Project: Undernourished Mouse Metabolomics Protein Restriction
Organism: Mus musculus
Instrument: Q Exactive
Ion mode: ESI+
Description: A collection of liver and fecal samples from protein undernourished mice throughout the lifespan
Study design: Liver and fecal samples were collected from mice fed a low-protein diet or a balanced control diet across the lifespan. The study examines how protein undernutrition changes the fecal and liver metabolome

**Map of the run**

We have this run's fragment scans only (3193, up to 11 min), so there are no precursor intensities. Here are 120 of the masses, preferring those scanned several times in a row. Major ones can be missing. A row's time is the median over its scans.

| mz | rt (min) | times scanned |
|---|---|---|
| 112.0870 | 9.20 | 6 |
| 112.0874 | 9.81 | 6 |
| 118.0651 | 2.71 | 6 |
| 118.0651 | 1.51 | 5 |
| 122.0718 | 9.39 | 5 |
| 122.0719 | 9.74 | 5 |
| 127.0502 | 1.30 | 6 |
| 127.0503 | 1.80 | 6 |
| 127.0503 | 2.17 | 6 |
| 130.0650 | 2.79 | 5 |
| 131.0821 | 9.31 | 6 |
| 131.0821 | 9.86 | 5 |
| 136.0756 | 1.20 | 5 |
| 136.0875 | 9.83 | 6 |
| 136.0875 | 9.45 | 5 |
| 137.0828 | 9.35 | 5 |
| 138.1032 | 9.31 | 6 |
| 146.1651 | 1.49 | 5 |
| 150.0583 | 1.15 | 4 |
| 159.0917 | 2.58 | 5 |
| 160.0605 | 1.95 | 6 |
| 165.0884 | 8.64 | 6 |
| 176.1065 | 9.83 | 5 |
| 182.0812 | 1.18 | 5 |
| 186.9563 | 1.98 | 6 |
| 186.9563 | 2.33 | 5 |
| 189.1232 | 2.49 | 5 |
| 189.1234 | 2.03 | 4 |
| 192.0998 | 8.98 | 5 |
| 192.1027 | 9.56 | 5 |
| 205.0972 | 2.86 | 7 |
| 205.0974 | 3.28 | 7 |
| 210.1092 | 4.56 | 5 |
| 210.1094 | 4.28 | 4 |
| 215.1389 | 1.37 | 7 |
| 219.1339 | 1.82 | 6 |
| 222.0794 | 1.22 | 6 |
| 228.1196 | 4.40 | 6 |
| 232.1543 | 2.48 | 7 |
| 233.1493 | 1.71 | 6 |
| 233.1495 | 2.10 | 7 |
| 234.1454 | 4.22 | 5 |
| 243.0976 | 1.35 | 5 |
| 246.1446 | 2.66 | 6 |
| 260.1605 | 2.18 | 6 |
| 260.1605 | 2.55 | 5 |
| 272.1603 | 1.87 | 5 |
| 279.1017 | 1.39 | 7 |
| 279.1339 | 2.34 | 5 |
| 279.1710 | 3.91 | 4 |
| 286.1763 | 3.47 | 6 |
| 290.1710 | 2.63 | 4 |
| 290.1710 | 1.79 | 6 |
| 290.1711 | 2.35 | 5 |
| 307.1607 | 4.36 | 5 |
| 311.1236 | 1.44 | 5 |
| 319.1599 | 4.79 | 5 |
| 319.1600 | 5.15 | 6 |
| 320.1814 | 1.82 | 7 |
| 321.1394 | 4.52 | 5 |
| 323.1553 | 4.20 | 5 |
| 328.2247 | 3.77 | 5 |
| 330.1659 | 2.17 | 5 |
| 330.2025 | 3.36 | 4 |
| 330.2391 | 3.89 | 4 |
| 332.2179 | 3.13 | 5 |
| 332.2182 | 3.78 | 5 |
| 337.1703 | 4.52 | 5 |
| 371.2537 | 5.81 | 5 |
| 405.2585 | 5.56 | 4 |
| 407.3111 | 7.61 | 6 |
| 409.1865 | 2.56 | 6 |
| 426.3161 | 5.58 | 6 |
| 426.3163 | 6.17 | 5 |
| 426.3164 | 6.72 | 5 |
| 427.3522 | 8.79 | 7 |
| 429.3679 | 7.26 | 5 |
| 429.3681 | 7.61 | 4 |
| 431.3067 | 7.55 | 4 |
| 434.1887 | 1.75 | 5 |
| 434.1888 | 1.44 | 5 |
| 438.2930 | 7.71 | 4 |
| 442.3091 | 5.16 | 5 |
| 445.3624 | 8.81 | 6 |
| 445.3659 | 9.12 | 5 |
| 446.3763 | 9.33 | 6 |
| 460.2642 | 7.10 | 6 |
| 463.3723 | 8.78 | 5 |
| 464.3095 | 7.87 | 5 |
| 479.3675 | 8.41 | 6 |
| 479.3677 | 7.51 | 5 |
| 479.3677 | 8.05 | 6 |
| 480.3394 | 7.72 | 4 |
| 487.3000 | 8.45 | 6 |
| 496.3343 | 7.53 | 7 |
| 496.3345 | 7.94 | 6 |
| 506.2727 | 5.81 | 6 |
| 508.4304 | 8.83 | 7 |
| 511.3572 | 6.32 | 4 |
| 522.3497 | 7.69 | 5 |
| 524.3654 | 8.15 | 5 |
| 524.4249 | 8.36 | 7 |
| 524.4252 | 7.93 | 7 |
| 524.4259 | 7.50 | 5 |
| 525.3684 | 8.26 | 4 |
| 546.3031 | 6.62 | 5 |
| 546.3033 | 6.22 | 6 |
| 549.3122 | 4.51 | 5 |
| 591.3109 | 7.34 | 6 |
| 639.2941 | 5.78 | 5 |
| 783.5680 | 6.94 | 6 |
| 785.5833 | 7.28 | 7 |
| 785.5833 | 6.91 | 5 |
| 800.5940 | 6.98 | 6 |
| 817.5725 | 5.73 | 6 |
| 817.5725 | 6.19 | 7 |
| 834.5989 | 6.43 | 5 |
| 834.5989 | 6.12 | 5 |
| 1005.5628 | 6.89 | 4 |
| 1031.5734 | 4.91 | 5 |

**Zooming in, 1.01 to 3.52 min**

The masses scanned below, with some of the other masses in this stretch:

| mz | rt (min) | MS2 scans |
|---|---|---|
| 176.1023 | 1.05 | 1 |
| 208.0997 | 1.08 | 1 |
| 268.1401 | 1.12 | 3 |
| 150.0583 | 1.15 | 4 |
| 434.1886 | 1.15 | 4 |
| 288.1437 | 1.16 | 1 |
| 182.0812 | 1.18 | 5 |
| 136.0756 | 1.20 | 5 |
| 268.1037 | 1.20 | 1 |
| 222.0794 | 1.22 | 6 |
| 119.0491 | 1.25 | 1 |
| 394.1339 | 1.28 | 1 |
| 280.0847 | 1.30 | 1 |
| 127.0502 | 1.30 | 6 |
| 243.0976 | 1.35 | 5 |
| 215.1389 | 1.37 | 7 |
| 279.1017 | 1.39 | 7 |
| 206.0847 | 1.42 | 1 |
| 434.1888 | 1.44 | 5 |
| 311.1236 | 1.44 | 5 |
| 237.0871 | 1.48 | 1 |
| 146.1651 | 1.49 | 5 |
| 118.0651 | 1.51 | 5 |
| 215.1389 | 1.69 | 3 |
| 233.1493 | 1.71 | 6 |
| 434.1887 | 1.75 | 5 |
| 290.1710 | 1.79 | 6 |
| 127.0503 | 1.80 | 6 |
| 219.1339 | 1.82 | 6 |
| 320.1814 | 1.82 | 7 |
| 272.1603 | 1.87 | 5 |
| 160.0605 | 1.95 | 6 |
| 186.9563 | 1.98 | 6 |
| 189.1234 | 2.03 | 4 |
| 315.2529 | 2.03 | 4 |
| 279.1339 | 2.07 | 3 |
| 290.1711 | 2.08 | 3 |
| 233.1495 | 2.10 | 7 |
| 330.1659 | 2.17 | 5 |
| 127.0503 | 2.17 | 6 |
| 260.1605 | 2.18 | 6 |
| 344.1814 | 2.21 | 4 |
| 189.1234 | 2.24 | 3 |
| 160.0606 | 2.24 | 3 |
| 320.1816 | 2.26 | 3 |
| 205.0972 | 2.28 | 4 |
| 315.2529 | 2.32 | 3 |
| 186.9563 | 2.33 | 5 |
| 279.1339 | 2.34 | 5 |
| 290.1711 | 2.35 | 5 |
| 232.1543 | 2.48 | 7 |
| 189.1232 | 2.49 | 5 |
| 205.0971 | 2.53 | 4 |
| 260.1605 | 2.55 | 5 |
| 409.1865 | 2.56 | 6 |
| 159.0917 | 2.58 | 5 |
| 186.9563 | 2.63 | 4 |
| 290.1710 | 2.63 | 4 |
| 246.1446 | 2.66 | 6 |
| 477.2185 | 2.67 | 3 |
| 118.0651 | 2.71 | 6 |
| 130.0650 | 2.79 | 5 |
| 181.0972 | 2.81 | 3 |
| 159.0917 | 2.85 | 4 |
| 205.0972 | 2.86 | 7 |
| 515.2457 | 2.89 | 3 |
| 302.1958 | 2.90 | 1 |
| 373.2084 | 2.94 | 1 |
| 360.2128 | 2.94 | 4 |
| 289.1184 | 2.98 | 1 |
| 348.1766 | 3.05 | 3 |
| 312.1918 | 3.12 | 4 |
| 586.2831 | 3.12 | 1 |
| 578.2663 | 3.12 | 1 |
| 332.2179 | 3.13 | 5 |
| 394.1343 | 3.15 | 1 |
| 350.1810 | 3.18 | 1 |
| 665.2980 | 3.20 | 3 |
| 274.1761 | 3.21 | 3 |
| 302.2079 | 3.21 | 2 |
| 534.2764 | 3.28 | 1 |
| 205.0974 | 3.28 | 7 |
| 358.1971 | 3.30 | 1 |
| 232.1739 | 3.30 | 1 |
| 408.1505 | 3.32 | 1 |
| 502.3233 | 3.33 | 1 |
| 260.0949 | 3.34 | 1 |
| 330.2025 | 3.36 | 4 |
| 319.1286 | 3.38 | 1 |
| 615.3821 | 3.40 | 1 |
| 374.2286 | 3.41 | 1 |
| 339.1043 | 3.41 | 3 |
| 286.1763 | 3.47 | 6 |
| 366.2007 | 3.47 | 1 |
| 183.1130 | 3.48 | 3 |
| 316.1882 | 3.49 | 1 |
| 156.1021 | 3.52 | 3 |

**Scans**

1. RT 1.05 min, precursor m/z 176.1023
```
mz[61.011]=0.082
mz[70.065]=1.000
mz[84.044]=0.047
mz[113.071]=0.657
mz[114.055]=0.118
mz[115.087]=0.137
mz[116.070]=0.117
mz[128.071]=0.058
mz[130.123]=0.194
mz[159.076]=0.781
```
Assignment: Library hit: Citrulline; C6H13N3O3; [M+H]+; NC(=O)NCCCC(N)C(=O)O. Class: Organic acids and derivatives / Carboxylic acids and derivatives.
Peak formulas, by exact mass: 70.065 C4H8N+ | 113.071 C5H9N2O+ | 114.055 C5H8NO2+ | 115.087 C5H11N2O+ | 116.070 C5H10NO2+ from *CCCC(N)C(=O)O | 159.076 C6H11N2O3+

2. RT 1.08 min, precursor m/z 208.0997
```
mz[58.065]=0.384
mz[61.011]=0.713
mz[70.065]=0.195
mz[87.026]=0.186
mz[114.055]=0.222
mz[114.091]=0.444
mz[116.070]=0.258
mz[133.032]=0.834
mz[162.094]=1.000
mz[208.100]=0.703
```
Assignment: C8H18NO3S+; most likely C8H17NO3S as [M+H]+. No structure assigned. Class: Carboxylic acids and derivatives.
Structure candidates for C8H17NO3S [M+H]+, most likely first: 2-(3-hydroxypropylamino)-4-methylsulfanylbutanoic acid, CSCCC(NCCCO)C(=O)O: 0.11 | 2-(2-hydroxypropylamino)-4-methylsulfanylbutanoic acid, CSCCC(NCC(C)O)C(=O)O: 0.10 | CSCCC(NC(C)CO)C(=O)O: 0.04 | not listed: 0.75
Peak formulas, by exact mass: 58.065 C3H8N+ | 61.011 C2H5S+ | 70.065 C4H8N+ | 87.026 C4H7S+ | 114.055 C5H8NO2+ | 114.091 C6H12NO+ | 116.070 C5H10NO2+ | 133.032 C5H9O2S+ | 162.094 C7H16NOS+ | 208.100 C8H18NO3S+ (precursor)

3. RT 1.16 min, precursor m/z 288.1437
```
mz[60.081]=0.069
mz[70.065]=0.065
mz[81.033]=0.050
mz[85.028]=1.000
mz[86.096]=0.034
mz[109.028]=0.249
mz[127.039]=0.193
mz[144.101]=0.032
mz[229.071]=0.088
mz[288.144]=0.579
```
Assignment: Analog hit: CAR 5:1 | [M]+ | delta +43.9898 | +CO2. That gives C13H22NO6+. Probably a carboxyl group added; the site is not known. Treat the relationship as a lead only.
Peak formulas, by exact mass: 60.081 C3H10N+ | 85.028 C4H5O2+ | 127.039 C6H7O3+ | 144.101 C7H14NO2+ | 229.071 C10H13O6+ | 288.144 C13H22NO6+ (precursor)

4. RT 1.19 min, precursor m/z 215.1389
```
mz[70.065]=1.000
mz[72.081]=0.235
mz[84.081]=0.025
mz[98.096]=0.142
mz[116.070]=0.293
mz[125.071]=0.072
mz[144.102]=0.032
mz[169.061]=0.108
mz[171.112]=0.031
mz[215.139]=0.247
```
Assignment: [M+H]+ of C10H18N2O3. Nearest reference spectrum H-Pro-Val-OH, C1CNC(C(=O)NC(C(=O)O)C(C)C)C1; the fit is partial, so an isomer is as likely. Class: Organic acids and derivatives / Carboxylic acids and derivatives.
Peak formulas, by exact mass: 70.065 C4H8N+ | 72.081 C4H10N+ | 84.081 C5H10N+ | 116.070 C5H10NO2+ | 215.139 C10H19N2O3+ (precursor)

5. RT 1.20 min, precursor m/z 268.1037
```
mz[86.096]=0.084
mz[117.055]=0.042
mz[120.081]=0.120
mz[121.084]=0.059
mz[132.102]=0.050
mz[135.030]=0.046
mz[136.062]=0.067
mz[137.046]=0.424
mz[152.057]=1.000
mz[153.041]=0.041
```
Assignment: C10H14N5O4+; most likely C10H13N5O4 as [M+H]+. No structure assigned. Class: Purine nucleosides.
Structure candidates for C10H13N5O4 [M+H]+, most likely first: 2'-Deoxyguanosine, N=c1nc(O)c2ncn(C3CC(O)C(CO)O3)c2[nH]1: 0.34 | not listed: 0.66
Peak formulas, by exact mass: 117.055 C5H9O3+ | 120.081 C8H10N+ | 135.030 C5H3N4O+ | 136.062 C5H6N5+ | 137.046 C5H5N4O+ | 152.057 C5H6N5O+ | 153.041 C5H5N4O2+

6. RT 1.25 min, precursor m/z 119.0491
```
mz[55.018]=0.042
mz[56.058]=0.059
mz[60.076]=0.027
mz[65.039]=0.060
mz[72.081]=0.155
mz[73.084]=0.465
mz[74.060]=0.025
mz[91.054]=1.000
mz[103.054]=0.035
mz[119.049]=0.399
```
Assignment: Composition C8H7O+; not identified further. May be an in-source fragment.
Peak formulas, by exact mass: 55.018 C3H3O+ | 65.039 C5H5+ | 91.054 C7H7+ | 119.049 C8H7O+ (precursor)

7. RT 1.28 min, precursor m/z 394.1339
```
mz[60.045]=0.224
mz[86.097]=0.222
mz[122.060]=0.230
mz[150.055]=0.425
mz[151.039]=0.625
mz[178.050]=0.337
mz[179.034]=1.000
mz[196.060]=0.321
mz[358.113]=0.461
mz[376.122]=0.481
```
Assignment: Composition C15H24NO11+; not identified further.
Peak formulas, by exact mass: 60.045 C2H6NO+ | 86.097 C5H12N+ | 122.060 C7H8NO+ | 150.055 C8H8NO2+ | 151.039 C8H7O3+ | 178.050 C9H8NO3+ | 179.034 C9H7O4+ | 196.060 C9H10NO4+ | 358.113 C15H20NO9+ | 376.122 C15H22NO10+

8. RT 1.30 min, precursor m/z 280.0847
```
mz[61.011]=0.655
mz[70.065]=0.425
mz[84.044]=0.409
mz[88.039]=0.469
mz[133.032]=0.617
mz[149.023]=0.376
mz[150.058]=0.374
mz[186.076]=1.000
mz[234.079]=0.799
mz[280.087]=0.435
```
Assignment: C10H18NO6S+; most likely C10H17NO6S as [M+H]+. No structure assigned. Class: Carboxylic acids and derivatives.
Peak formulas, by exact mass: 61.011 C2H5S+ | 70.065 C4H8N+ | 84.044 C4H6NO+ | 88.039 C3H6NO2+ | 133.032 C5H9O2S+ | 149.023 C8H5O3+ | 150.058 C5H12NO2S+ | 186.076 C8H12NO4+ | 234.079 C9H16NO4S+ | 280.087 C10H18NO6S+ (precursor)

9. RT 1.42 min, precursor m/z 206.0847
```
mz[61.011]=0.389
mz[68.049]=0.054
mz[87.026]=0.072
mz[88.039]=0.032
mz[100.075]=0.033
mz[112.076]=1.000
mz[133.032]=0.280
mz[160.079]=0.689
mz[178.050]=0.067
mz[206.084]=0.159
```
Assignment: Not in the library, but it fragments like Methionine (CSCCC(N)C(=O)O) offset by +56.0262 = +C3H4O. Formula C8H15NO3S, [M+H]+. The formula is firmer than the structure.
Peak formulas, by exact mass: 61.011 C2H5S+ | 87.026 C4H7S+ | 100.075 C5H10NO+ | 112.076 C6H10NO+ | 133.032 C5H9O2S+ | 160.079 C7H14NOS+ | 206.084 C8H16NO3S+ (precursor)

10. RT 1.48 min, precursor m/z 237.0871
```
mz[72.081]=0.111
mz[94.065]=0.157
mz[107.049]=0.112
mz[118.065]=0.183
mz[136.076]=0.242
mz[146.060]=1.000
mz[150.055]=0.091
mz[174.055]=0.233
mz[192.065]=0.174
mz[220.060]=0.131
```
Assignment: Formylkynurenine, C11H12N2O4, [M+H]+, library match (level 2). SMILES NC(CC(=O)c1ccccc1NC=O)C(=O)O.
Peak formulas, by exact mass: 94.065 C6H8N+ | 118.065 C8H8N+ | 136.076 C8H10NO+ | 146.060 C9H8NO+ | 150.055 C8H8NO2+ from *C(=O)c1ccccc1NC=O | 174.055 C10H8NO2+ | 192.065 C10H10NO3+ | 220.060 C11H10NO4+

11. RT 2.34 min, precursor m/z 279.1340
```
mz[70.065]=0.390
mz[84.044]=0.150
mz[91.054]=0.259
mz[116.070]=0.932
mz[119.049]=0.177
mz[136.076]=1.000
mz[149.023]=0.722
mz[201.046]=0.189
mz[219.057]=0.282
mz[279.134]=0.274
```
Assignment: Tentative: tyrosyl-proline (C14H18N2O4, [M+H]+), NC(Cc1ccc(O)cc1)C(=O)N1CCCC1C(=O)O, or a close isomer.
Peak formulas, by exact mass: 70.065 C4H8N+ | 91.054 C7H7+ | 116.070 C5H10NO2+ | 119.049 C8H7O+ | 136.076 C8H10NO+ | 149.023 C8H5O3+ | 279.134 C14H19N2O4+ (precursor)

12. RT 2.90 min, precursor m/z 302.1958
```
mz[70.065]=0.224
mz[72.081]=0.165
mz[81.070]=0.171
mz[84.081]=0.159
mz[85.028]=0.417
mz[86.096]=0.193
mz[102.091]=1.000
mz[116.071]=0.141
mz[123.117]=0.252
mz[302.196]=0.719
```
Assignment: acylcarnitine; CAR 8:1;O; C15H27NO5; [M+H]+.
Peak formulas, by exact mass: 70.065 C4H8N+ | 72.081 C4H10N+ | 81.070 C6H9+ | 84.081 C5H10N+ | 85.028 C4H5O2+ | 86.096 C5H12N+ | 102.091 C5H12NO+ | 116.071 C5H10NO2+ | 123.117 C9H15+ | 302.196 C15H28NO5+ (precursor)

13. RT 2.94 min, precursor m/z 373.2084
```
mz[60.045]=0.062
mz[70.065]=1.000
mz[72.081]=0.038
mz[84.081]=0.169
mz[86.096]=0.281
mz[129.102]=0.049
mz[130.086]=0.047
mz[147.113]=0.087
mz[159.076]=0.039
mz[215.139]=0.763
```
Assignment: C16H29N4O6+; most likely C16H28N4O6 as [M+H]+. No structure assigned. Class: Polypeptides.
Structure candidates for C16H28N4O6 [M+H]+, most likely first: CC(NC(=O)C(N)CO)C(=O)N1CCCC1C(=O)NC(C(=O)O)C(C)C (in silico): 0.06 | CC(N)C(=O)NC(CO)C(=O)N1CCCC1C(=O)NC(C(=O)O)C(C)C (in silico): 0.06 | not listed: 0.88
Peak formulas, by exact mass: 60.045 C2H6NO+ | 70.065 C4H8N+ | 84.081 C5H10N+ | 86.096 C5H12N+ | 129.102 C6H13N2O+ | 130.086 C6H12NO2+ | 147.113 C6H15N2O2+ | 215.139 C10H19N2O3+

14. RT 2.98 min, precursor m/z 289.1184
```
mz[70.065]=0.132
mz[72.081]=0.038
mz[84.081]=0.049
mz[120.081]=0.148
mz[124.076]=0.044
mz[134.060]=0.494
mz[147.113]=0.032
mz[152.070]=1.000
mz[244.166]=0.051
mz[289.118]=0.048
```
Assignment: Level 4: C15H16N2O4 | [M+H]+.
Peak formulas, by exact mass: 70.065 C4H8N+ | 84.081 C5H10N+ | 120.081 C8H10N+ | 124.076 C7H10NO+ | 134.060 C8H8NO+ | 152.070 C8H10NO2+ | 289.118 C15H17N2O4+ (precursor)

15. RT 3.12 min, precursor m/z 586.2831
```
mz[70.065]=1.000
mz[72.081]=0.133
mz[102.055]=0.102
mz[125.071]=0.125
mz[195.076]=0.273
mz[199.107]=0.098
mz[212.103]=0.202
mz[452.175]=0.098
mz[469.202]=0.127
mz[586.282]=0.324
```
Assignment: C24H40N7O10+; most likely C24H39N7O10 as [M+H]+. No structure assigned. Class: Polypeptides.
Peak formulas, by exact mass: 70.065 C4H8N+ | 72.081 C4H10N+ | 102.055 C4H8NO2+ | 125.071 C6H9N2O+ | 195.076 C9H11N2O3+ | 199.107 C9H15N2O3+ | 212.103 C9H14N3O3+ | 452.175 C14H26N7O10+ | 469.202 C19H29N6O8+ | 586.282 C24H40N7O10+ (precursor)

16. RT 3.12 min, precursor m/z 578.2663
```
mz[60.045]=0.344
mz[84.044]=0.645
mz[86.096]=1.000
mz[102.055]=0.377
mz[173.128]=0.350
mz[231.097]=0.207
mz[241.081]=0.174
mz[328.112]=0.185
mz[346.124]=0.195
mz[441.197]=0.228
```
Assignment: C23H40N5O12+; most likely C23H39N5O12 as [M+H]+. No structure assigned. Class: Polypeptides.
Structure candidates for C23H39N5O12 [M+H]+, most likely first: CCC(C)C(NC(=O)C(CO)NC(=O)C(CCC(=O)O)NC(=O)C(N)CCC(=O)O)C(=O)NC(C(=O)O)C(C)O (in silico): 0.10 | not listed: 0.90
Peak formulas, by exact mass: 60.045 C2H6NO+ | 84.044 C4H6NO+ | 86.096 C5H12N+ | 102.055 C4H8NO2+ | 173.128 C8H17N2O2+ | 231.097 C9H15N2O5+ | 241.081 C10H13N2O5+ | 328.112 C13H18N3O7+ | 346.124 C13H20N3O8+

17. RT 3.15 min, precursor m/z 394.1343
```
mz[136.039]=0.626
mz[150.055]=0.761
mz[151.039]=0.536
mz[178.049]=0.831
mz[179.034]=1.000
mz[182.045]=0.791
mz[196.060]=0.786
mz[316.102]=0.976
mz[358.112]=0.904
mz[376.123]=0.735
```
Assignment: Composition C15H24NO11+; not identified further.
Peak formulas, by exact mass: 136.039 C7H6NO2+ | 150.055 C8H8NO2+ | 151.039 C8H7O3+ | 178.049 C9H8NO3+ | 179.034 C9H7O4+ | 182.045 C8H8NO4+ | 196.060 C9H10NO4+ | 316.102 C13H18NO8+ | 358.112 C15H20NO9+ | 376.123 C15H22NO10+

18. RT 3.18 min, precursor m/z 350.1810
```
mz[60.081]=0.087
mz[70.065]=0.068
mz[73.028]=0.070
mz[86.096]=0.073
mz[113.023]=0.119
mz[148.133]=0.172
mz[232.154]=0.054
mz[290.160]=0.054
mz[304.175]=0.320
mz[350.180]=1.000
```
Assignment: Composition C15H28NO8+; not identified further.
Peak formulas, by exact mass: 60.081 C3H10N+ | 70.065 C4H8N+ | 73.028 C3H5O2+ | 86.096 C5H12N+ | 113.023 C5H5O3+ | 148.133 C7H18NO2+ | 232.154 C11H22NO4+ | 290.160 C13H24NO6+ | 304.175 C14H26NO6+ | 350.180 C15H28NO8+ (precursor)

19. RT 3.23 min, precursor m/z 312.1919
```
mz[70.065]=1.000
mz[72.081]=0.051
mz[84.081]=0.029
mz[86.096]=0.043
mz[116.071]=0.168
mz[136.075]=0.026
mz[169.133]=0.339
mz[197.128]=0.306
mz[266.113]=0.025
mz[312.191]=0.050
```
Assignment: Tentatively Pro-Val-Pro, CC(C)C(NC(=O)C1CCCN1)C(=O)N1CCCC1C(=O)O or a related isomer (C15H25N3O4, [M+H]+). Class: Carboxylic acids and derivatives.
Peak formulas, by exact mass: 70.065 C4H8N+ | 72.081 C4H10N+ | 86.096 C5H12N+ | 116.071 C5H10NO2+ | 169.133 C9H17N2O+ | 197.128 C10H17N2O2+ | 312.191 C15H26N3O4+ (precursor)

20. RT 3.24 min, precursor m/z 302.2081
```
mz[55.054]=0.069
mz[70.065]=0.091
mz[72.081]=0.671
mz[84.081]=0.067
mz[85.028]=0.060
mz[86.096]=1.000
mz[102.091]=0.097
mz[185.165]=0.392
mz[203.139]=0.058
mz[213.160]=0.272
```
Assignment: Tentatively Ile-Val-Ala, CCC(C)C(N)C(=O)NC(C(=O)NC(C)C(=O)O)C(C)C or a related isomer (C14H27N3O4, [M+H]+). Class: Polypeptides.
Structure candidates for C14H27N3O4 [M+H]+, most likely first: Ile-Val-Ala, CCC(C)C(N)C(=O)NC(C(=O)NC(C)C(=O)O)C(C)C: 0.24 | Val-Ile-Ala, CCC(C)C(NC(=O)C(N)C(C)C)C(=O)NC(C)C(=O)O: 0.04 | Leu-Val-Ala, CC(C)CC(N)C(=O)NC(C(=O)NC(C)C(=O)O)C(C)C: 0.03 | not listed: 0.69
Peak formulas, by exact mass: 55.054 C4H7+ | 70.065 C4H8N+ | 72.081 C4H10N+ | 84.081 C5H10N+ | 85.028 C4H5O2+ | 86.096 C5H12N+ | 102.091 C5H12NO+ | 185.165 C10H21N2O+ | 203.139 C9H19N2O3+ | 213.160 C11H21N2O2+

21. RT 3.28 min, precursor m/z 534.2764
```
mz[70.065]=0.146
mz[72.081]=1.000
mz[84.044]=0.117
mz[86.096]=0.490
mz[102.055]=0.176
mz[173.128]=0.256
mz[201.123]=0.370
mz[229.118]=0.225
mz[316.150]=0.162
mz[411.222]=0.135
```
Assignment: C22H40N5O10+; most likely C22H39N5O10 as [M+H]+. No structure assigned.
Structure candidates for C22H39N5O10 [M+H]+, most likely first: CC(C)CC(NC(=O)C(CO)NC(=O)C(CCC(=O)O)NC(=O)C(N)C(C)C)C(=O)NC(CO)C(=O)O (in silico): 0.06 | CCC(C)C(NC(=O)C(CO)NC(=O)C(CCC(=O)O)NC(=O)C(N)C(C)C)C(=O)NC(CO)C(=O)O (in silico): 0.04 | not listed: 0.90
Peak formulas, by exact mass: 70.065 C4H8N+ | 72.081 C4H10N+ | 84.044 C4H6NO+ | 86.096 C5H12N+ | 102.055 C4H8NO2+ | 173.128 C8H17N2O2+ | 201.123 C9H17N2O3+ | 229.118 C10H17N2O4+ | 316.150 C13H22N3O6+

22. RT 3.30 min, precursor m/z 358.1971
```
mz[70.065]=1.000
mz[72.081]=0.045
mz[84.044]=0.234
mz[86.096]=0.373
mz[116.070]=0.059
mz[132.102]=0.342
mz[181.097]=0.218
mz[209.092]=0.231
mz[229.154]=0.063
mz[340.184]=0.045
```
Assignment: C16H28N3O6+; most likely C16H27N3O6 as [M+H]+. No structure assigned. Class: Carboxylic acids and derivatives.
Structure candidates for C16H27N3O6 [M+H]+, most likely first: Pro-Glu-Ile, CCC(C)C(NC(=O)C(CCC(=O)O)NC(=O)C1CCCN1)C(=O)O: 0.12 | Glu-Ile-Pro, CCC(C)C(NC(=O)C(N)CCC(=O)O)C(=O)N1CCCC1C(=O)O: 0.03 | not listed: 0.85
Peak formulas, by exact mass: 70.065 C4H8N+ | 72.081 C4H10N+ | 84.044 C4H6NO+ | 86.096 C5H12N+ | 116.070 C5H10NO2+ | 132.102 C6H14NO2+ | 181.097 C9H13N2O2+ | 209.092 C10H13N2O3+ | 229.154 C11H21N2O3+

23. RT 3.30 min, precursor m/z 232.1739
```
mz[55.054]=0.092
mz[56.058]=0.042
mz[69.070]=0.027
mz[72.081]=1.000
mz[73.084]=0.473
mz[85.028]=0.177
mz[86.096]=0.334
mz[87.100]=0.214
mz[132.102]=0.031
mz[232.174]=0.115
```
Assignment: Tentatively ValylIsoleucine, CCC(C)C(NC(=O)C(N)C(C)C)C(=O)O or a related isomer (C11H22N2O3, [M+H]+). Class: Carboxylic acids and derivatives. What was isolated is the M+1 isotope of that ion.

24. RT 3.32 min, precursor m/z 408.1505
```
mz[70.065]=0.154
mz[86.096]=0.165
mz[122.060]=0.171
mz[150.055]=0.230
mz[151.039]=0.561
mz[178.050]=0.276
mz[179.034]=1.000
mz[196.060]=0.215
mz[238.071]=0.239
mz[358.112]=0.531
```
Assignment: Composition C16H26NO11+; not identified further.
Peak formulas, by exact mass: 70.065 C4H8N+ | 86.096 C5H12N+ | 122.060 C7H8NO+ | 150.055 C8H8NO2+ | 151.039 C8H7O3+ | 178.050 C9H8NO3+ | 179.034 C9H7O4+ | 196.060 C9H10NO4+ | 358.112 C15H20NO9+

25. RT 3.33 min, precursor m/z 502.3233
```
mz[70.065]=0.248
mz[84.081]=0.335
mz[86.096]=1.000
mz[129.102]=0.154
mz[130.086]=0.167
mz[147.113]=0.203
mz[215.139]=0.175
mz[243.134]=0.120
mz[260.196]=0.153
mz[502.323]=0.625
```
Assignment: Composition C23H44N5O7+; not identified further. Class: Polypeptides.
Peak formulas, by exact mass: 70.065 C4H8N+ | 84.081 C5H10N+ | 86.096 C5H12N+ | 129.102 C6H13N2O+ | 130.086 C6H12NO2+ | 147.113 C6H15N2O2+ | 215.139 C10H19N2O3+ | 243.134 C11H19N2O4+ | 260.196 C12H26N3O3+ | 502.323 C23H44N5O7+ (precursor)

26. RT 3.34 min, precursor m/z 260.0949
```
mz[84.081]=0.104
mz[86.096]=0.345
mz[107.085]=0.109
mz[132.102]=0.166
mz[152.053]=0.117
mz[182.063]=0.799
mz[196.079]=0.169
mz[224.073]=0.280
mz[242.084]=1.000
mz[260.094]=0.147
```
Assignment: Formula only (level 4): ion C11H18NO4S+; adduct uncertain.
Peak formulas, by exact mass: 84.081 C5H10N+ | 86.096 C5H12N+ | 107.085 C8H11+ | 132.102 C6H14NO2+ | 152.053 C8H10NS+ | 182.063 C9H12NOS+ | 196.079 C10H14NOS+ | 224.073 C11H14NO2S+ | 242.084 C11H16NO3S+ | 260.094 C11H18NO4S+ (precursor)

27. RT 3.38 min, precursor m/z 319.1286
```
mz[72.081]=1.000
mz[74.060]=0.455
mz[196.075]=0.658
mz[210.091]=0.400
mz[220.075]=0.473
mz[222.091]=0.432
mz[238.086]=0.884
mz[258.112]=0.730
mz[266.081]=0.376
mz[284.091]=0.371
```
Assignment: C16H19N2O5+ fits the precursor's mass; [M+H]+ of C16H18N2O5. Structure not assigned.
Peak formulas, by exact mass: 72.081 C4H10N+ | 74.060 C3H8NO+ | 196.075 C13H10NO+ | 210.091 C14H12NO+ | 220.075 C15H10NO+ | 222.091 C15H12NO+ | 238.086 C15H12NO2+ | 258.112 C15H16NO3+ | 266.081 C16H12NO3+ | 284.091 C16H14NO4+

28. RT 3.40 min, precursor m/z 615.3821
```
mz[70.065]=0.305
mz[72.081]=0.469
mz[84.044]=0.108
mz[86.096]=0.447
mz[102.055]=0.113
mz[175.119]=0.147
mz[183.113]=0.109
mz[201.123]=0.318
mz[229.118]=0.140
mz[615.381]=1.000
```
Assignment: C27H51N8O8+; most likely C27H50N8O8 as [M+H]+. No structure assigned.
Structure candidates for C27H50N8O8 [M+H]+, most likely first: CC(C)CC(NC(=O)C(NC(=O)C(N)CCC(=O)O)C(C)C)C(=O)NC(C(=O)NC(CCCNC(=N)N)C(=O)O)C(C)C (in silico): 0.11 | not listed: 0.89
Peak formulas, by exact mass: 70.065 C4H8N+ | 72.081 C4H10N+ | 84.044 C4H6NO+ | 86.096 C5H12N+ | 102.055 C4H8NO2+ | 175.119 C6H15N4O2+ | 183.113 C9H15N2O2+ | 201.123 C9H17N2O3+ | 229.118 C10H17N2O4+ | 615.381 C27H51N8O8+ (precursor)

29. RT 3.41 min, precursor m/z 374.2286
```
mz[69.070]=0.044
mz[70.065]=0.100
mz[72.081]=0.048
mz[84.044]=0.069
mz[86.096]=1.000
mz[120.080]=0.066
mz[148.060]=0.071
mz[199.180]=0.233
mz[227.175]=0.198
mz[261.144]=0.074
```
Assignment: Tentatively Ile-Ile-Glu, CCC(C)C(N)C(=O)NC(C(=O)NC(CCC(=O)O)C(=O)O)C(C)CC or a related isomer (C17H31N3O6, [M+H]+).
Structure candidates for C17H31N3O6 [M+H]+, most likely first: Ile-Ile-Glu, CCC(C)C(N)C(=O)NC(C(=O)NC(CCC(=O)O)C(=O)O)C(C)CC: 0.17 | Leu-Leu-Glu, CC(C)CC(N)C(=O)NC(CC(C)C)C(=O)NC(CCC(=O)O)C(=O)O: 0.10 | Ile-Leu-Glu, CCC(C)C(N)C(=O)NC(CC(C)C)C(=O)NC(CCC(=O)O)C(=O)O: 0.07 | Leu-Ile-Glu, CCC(C)C(NC(=O)C(N)CC(C)C)C(=O)NC(CCC(=O)O)C(=O)O: 0.05 | not listed: 0.61
Peak formulas, by exact mass: 69.070 C5H9+ | 70.065 C4H8N+ | 72.081 C4H10N+ | 84.044 C4H6NO+ | 86.096 C5H12N+ | 120.080 C8H10N+ | 148.060 C5H10NO4+ | 199.180 C11H23N2O+ | 227.175 C12H23N2O2+ | 261.144 C11H21N2O5+

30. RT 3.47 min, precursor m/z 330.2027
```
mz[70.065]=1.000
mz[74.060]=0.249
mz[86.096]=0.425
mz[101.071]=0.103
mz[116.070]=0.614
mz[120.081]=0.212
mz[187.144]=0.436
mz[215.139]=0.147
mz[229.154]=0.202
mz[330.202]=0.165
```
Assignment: C15H28N3O5+; most likely C15H27N3O5 as [M+H]+. No structure assigned. Class: Carboxylic acids and derivatives.
Structure candidates for C15H27N3O5 [M+H]+, most likely first: Thr-Ile-Pro, CCC(C)C(NC(=O)C(N)C(C)O)C(=O)N1CCCC1C(=O)O: 0.18 | Thr-Pro-Ile, CCC(C)C(NC(=O)C1CCCN1C(=O)C(N)C(C)O)C(=O)O: 0.04 | not listed: 0.78
Peak formulas, by exact mass: 70.065 C4H8N+ | 74.060 C3H8NO+ | 86.096 C5H12N+ | 101.071 C4H9N2O+ | 116.070 C5H10NO2+ | 120.081 C8H10N+ | 187.144 C9H19N2O2+ | 215.139 C10H19N2O3+ | 229.154 C11H21N2O3+ | 330.202 C15H28N3O5+ (precursor)

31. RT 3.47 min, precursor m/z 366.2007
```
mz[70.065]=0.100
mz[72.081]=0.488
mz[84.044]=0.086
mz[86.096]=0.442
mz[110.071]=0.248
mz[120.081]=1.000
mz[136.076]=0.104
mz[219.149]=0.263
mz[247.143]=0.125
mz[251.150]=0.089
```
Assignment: Tentatively Val-Phe-Thr, CC(C)C(N)C(=O)NC(Cc1ccccc1)C(=O)NC(C(=O)O)C(C)O or a related isomer (C18H27N3O5, [M+H]+).
Peak formulas, by exact mass: 70.065 C4H8N+ | 72.081 C4H10N+ | 84.044 C4H6NO+ | 86.096 C5H12N+ | 110.071 C5H8N3+ | 120.081 C8H10N+ | 136.076 C8H10NO+ | 219.149 C13H19N2O+ | 247.143 C14H19N2O2+

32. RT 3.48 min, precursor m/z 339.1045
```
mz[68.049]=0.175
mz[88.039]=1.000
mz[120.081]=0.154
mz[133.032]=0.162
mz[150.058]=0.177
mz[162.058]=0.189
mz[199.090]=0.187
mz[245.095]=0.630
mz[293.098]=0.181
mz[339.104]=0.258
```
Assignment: C12H23N2O5S2+; most likely C12H22N2O5S2 as [M+H]+. No structure assigned. Class: Carboxylic acids and derivatives.
Structure candidates for C12H22N2O5S2 [M+H]+, most likely first: CSCCC(NCC(=O)NC(CCSC)C(=O)O)C(=O)O (in silico): 0.10 | not listed: 0.90
Peak formulas, by exact mass: 68.049 C4H6N+ | 88.039 C3H6NO2+ | 120.081 C8H10N+ | 133.032 C5H9O2S+ | 150.058 C5H12NO2S+ | 162.058 C6H12NO2S+ | 199.090 C9H15N2OS+ | 245.095 C10H17N2O3S+ | 293.098 C11H21N2O3S2+ | 339.104 C12H23N2O5S2+ (precursor)

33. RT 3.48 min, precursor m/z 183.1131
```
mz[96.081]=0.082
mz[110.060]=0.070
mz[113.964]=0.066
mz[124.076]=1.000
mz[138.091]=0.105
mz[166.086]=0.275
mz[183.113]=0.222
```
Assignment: Composition C9H15N2O2+; not identified further.
Peak formulas, by exact mass: 96.081 C6H10N+ | 110.060 C6H8NO+ | 124.076 C7H10NO+ | 138.091 C8H12NO+ | 166.086 C9H12NO2+ | 183.113 C9H15N2O2+ (precursor)

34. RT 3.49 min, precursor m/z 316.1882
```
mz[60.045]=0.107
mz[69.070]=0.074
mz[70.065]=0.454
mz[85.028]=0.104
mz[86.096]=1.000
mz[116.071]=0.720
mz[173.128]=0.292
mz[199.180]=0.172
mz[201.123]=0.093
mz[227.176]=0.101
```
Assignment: C14H26N3O5+; most likely C14H25N3O5 as [M+H]+. No structure assigned. Class: Carboxylic acids and derivatives.
Structure candidates for C14H25N3O5 [M+H]+, most likely first: Ser-Ile-Pro, CCC(C)C(NC(=O)C(N)CO)C(=O)N1CCCC1C(=O)O: 0.17 | Ser-Leu-Pro, CC(C)CC(NC(=O)C(N)CO)C(=O)N1CCCC1C(=O)O: 0.05 | Ile-Ser-Pro, CCC(C)C(N)C(=O)NC(CO)C(=O)N1CCCC1C(=O)O: 0.05 | not listed: 0.73
Peak formulas, by exact mass: 60.045 C2H6NO+ | 69.070 C5H9+ | 70.065 C4H8N+ | 85.028 C4H5O2+ | 86.096 C5H12N+ | 116.071 C5H10NO2+ | 173.128 C8H17N2O2+ | 199.180 C11H23N2O+ | 201.123 C9H17N2O3+ | 227.176 C12H23N2O2+

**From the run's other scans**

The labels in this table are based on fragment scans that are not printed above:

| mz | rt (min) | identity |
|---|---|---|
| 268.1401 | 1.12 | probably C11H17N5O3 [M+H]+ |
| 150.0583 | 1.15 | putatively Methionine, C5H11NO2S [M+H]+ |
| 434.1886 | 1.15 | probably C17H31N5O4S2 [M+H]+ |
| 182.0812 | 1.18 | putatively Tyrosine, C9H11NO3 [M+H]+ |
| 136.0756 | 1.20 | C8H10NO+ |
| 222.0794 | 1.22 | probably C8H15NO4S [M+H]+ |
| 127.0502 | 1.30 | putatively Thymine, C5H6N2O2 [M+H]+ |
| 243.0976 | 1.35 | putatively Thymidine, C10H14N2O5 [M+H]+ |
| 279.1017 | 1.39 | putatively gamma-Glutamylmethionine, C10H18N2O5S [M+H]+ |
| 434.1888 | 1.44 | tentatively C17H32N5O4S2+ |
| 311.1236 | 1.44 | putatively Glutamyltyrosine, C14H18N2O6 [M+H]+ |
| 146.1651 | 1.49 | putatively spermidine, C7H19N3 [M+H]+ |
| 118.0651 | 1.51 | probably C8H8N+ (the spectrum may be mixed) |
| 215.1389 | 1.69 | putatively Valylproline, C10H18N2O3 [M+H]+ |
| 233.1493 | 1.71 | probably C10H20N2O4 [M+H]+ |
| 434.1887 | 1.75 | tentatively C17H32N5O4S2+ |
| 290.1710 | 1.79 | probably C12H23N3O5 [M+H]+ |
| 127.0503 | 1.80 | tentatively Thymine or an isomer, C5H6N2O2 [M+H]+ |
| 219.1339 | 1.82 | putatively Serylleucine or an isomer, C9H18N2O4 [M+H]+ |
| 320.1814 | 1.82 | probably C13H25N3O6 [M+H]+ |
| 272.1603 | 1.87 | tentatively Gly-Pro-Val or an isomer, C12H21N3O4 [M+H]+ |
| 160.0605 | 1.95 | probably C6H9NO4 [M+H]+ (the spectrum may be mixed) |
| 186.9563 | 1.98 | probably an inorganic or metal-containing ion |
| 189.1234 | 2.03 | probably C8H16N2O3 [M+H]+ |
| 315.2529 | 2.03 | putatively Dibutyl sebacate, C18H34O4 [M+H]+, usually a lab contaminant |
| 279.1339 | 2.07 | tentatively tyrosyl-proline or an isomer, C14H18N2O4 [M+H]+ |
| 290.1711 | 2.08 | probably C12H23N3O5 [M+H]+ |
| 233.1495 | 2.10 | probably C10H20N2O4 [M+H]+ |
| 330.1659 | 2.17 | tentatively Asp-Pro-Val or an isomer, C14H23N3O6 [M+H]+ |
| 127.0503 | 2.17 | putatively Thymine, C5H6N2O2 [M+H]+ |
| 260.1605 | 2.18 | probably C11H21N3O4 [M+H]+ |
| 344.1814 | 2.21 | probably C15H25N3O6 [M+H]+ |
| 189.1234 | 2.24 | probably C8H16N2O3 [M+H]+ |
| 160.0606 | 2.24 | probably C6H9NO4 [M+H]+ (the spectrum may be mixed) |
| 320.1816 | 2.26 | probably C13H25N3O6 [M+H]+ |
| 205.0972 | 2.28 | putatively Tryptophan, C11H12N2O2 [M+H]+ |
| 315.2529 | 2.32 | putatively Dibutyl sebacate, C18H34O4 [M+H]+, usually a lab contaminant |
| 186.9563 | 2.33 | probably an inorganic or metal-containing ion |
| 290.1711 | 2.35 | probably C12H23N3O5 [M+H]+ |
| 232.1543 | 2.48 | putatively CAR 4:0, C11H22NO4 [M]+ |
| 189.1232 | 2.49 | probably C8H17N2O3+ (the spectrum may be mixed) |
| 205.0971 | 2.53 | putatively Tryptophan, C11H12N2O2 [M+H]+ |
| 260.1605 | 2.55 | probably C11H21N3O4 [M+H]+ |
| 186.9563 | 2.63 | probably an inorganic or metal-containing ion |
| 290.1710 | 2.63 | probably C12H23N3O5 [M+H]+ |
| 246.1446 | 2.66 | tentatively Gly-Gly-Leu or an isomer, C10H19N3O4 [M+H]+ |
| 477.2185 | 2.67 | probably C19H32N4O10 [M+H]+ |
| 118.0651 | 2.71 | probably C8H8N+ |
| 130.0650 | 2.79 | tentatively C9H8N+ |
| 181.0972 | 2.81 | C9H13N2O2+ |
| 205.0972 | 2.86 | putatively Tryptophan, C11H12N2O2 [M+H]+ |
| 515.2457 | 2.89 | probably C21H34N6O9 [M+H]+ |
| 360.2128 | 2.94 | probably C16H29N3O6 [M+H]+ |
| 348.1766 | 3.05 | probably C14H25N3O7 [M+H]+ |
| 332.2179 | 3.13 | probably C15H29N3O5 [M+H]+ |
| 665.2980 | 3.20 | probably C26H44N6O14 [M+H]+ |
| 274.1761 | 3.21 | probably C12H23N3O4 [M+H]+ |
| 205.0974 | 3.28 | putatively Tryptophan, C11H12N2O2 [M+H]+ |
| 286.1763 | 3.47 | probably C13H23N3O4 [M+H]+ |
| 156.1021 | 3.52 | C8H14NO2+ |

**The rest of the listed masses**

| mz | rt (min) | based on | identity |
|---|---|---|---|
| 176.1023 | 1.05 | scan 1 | putatively Citrulline, C6H13N3O3 [M+H]+ |
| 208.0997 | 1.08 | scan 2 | probably C8H17NO3S [M+H]+ |
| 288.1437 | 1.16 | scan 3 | C13H22NO6+ |
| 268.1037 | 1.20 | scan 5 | probably C10H13N5O4 [M+H]+ |
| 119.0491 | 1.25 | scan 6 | C8H7O+ |
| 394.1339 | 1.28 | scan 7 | C15H24NO11+ |
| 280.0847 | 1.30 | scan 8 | probably C10H17NO6S [M+H]+ |
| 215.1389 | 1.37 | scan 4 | tentatively H-Pro-Val-OH or an isomer, C10H18N2O3 [M+H]+ |
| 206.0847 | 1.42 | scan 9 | probably C8H15NO3S [M+H]+ |
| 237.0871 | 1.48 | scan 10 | putatively Formylkynurenine, C11H12N2O4 [M+H]+ |
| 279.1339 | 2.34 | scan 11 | tentatively tyrosyl-proline or an isomer, C14H18N2O4 [M+H]+ |
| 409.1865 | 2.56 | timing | probably [2M+H]+ of the molecule that gives 205.0971 (putatively Tryptophan) |
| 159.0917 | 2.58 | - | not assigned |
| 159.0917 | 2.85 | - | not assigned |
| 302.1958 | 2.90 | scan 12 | CAR 8:1;O, C15H27NO5 [M+H]+ |
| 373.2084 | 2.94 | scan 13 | probably C16H28N4O6 [M+H]+ |
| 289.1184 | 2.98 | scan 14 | probably C15H16N2O4 [M+H]+ |
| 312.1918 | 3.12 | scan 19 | tentatively Pro-Val-Pro or an isomer, C15H25N3O4 [M+H]+ |
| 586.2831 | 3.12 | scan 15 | probably C24H39N7O10 [M+H]+ |
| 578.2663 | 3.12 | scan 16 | probably C23H39N5O12 [M+H]+ |
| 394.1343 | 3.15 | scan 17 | C15H24NO11+ |
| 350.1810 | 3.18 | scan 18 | C15H28NO8+ |
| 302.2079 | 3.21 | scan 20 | tentatively Ile-Val-Ala or an isomer, C14H27N3O4 [M+H]+ |
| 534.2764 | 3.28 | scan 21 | probably C22H39N5O10 [M+H]+ |
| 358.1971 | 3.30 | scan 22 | probably C16H27N3O6 [M+H]+ |
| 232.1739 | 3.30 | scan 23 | perhaps an isotope peak of C11H23N2O3+ |
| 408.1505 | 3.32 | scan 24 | C16H26NO11+ |
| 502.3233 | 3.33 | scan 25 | C23H44N5O7+ |
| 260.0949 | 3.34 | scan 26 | C11H18NO4S+ |
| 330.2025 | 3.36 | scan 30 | probably C15H27N3O5 [M+H]+ |
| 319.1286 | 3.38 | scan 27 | probably C16H18N2O5 [M+H]+ |
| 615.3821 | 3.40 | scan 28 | probably C27H50N8O8 [M+H]+ |
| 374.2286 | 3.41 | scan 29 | tentatively Ile-Ile-Glu or an isomer, C17H31N3O6 [M+H]+ |
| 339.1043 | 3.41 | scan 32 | probably C12H22N2O5S2 [M+H]+ |
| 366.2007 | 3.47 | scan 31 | tentatively Val-Phe-Thr or an isomer, C18H27N3O5 [M+H]+ |
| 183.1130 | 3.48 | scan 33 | C9H15N2O2+ |
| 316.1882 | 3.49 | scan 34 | probably C14H25N3O5 [M+H]+ |

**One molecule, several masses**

- At 2.53 min, 2 masses probably come from one molecule, putatively Tryptophan (C11H12N2O2): 205.0971 [M+H]+ and 409.1865 [2M+H]+.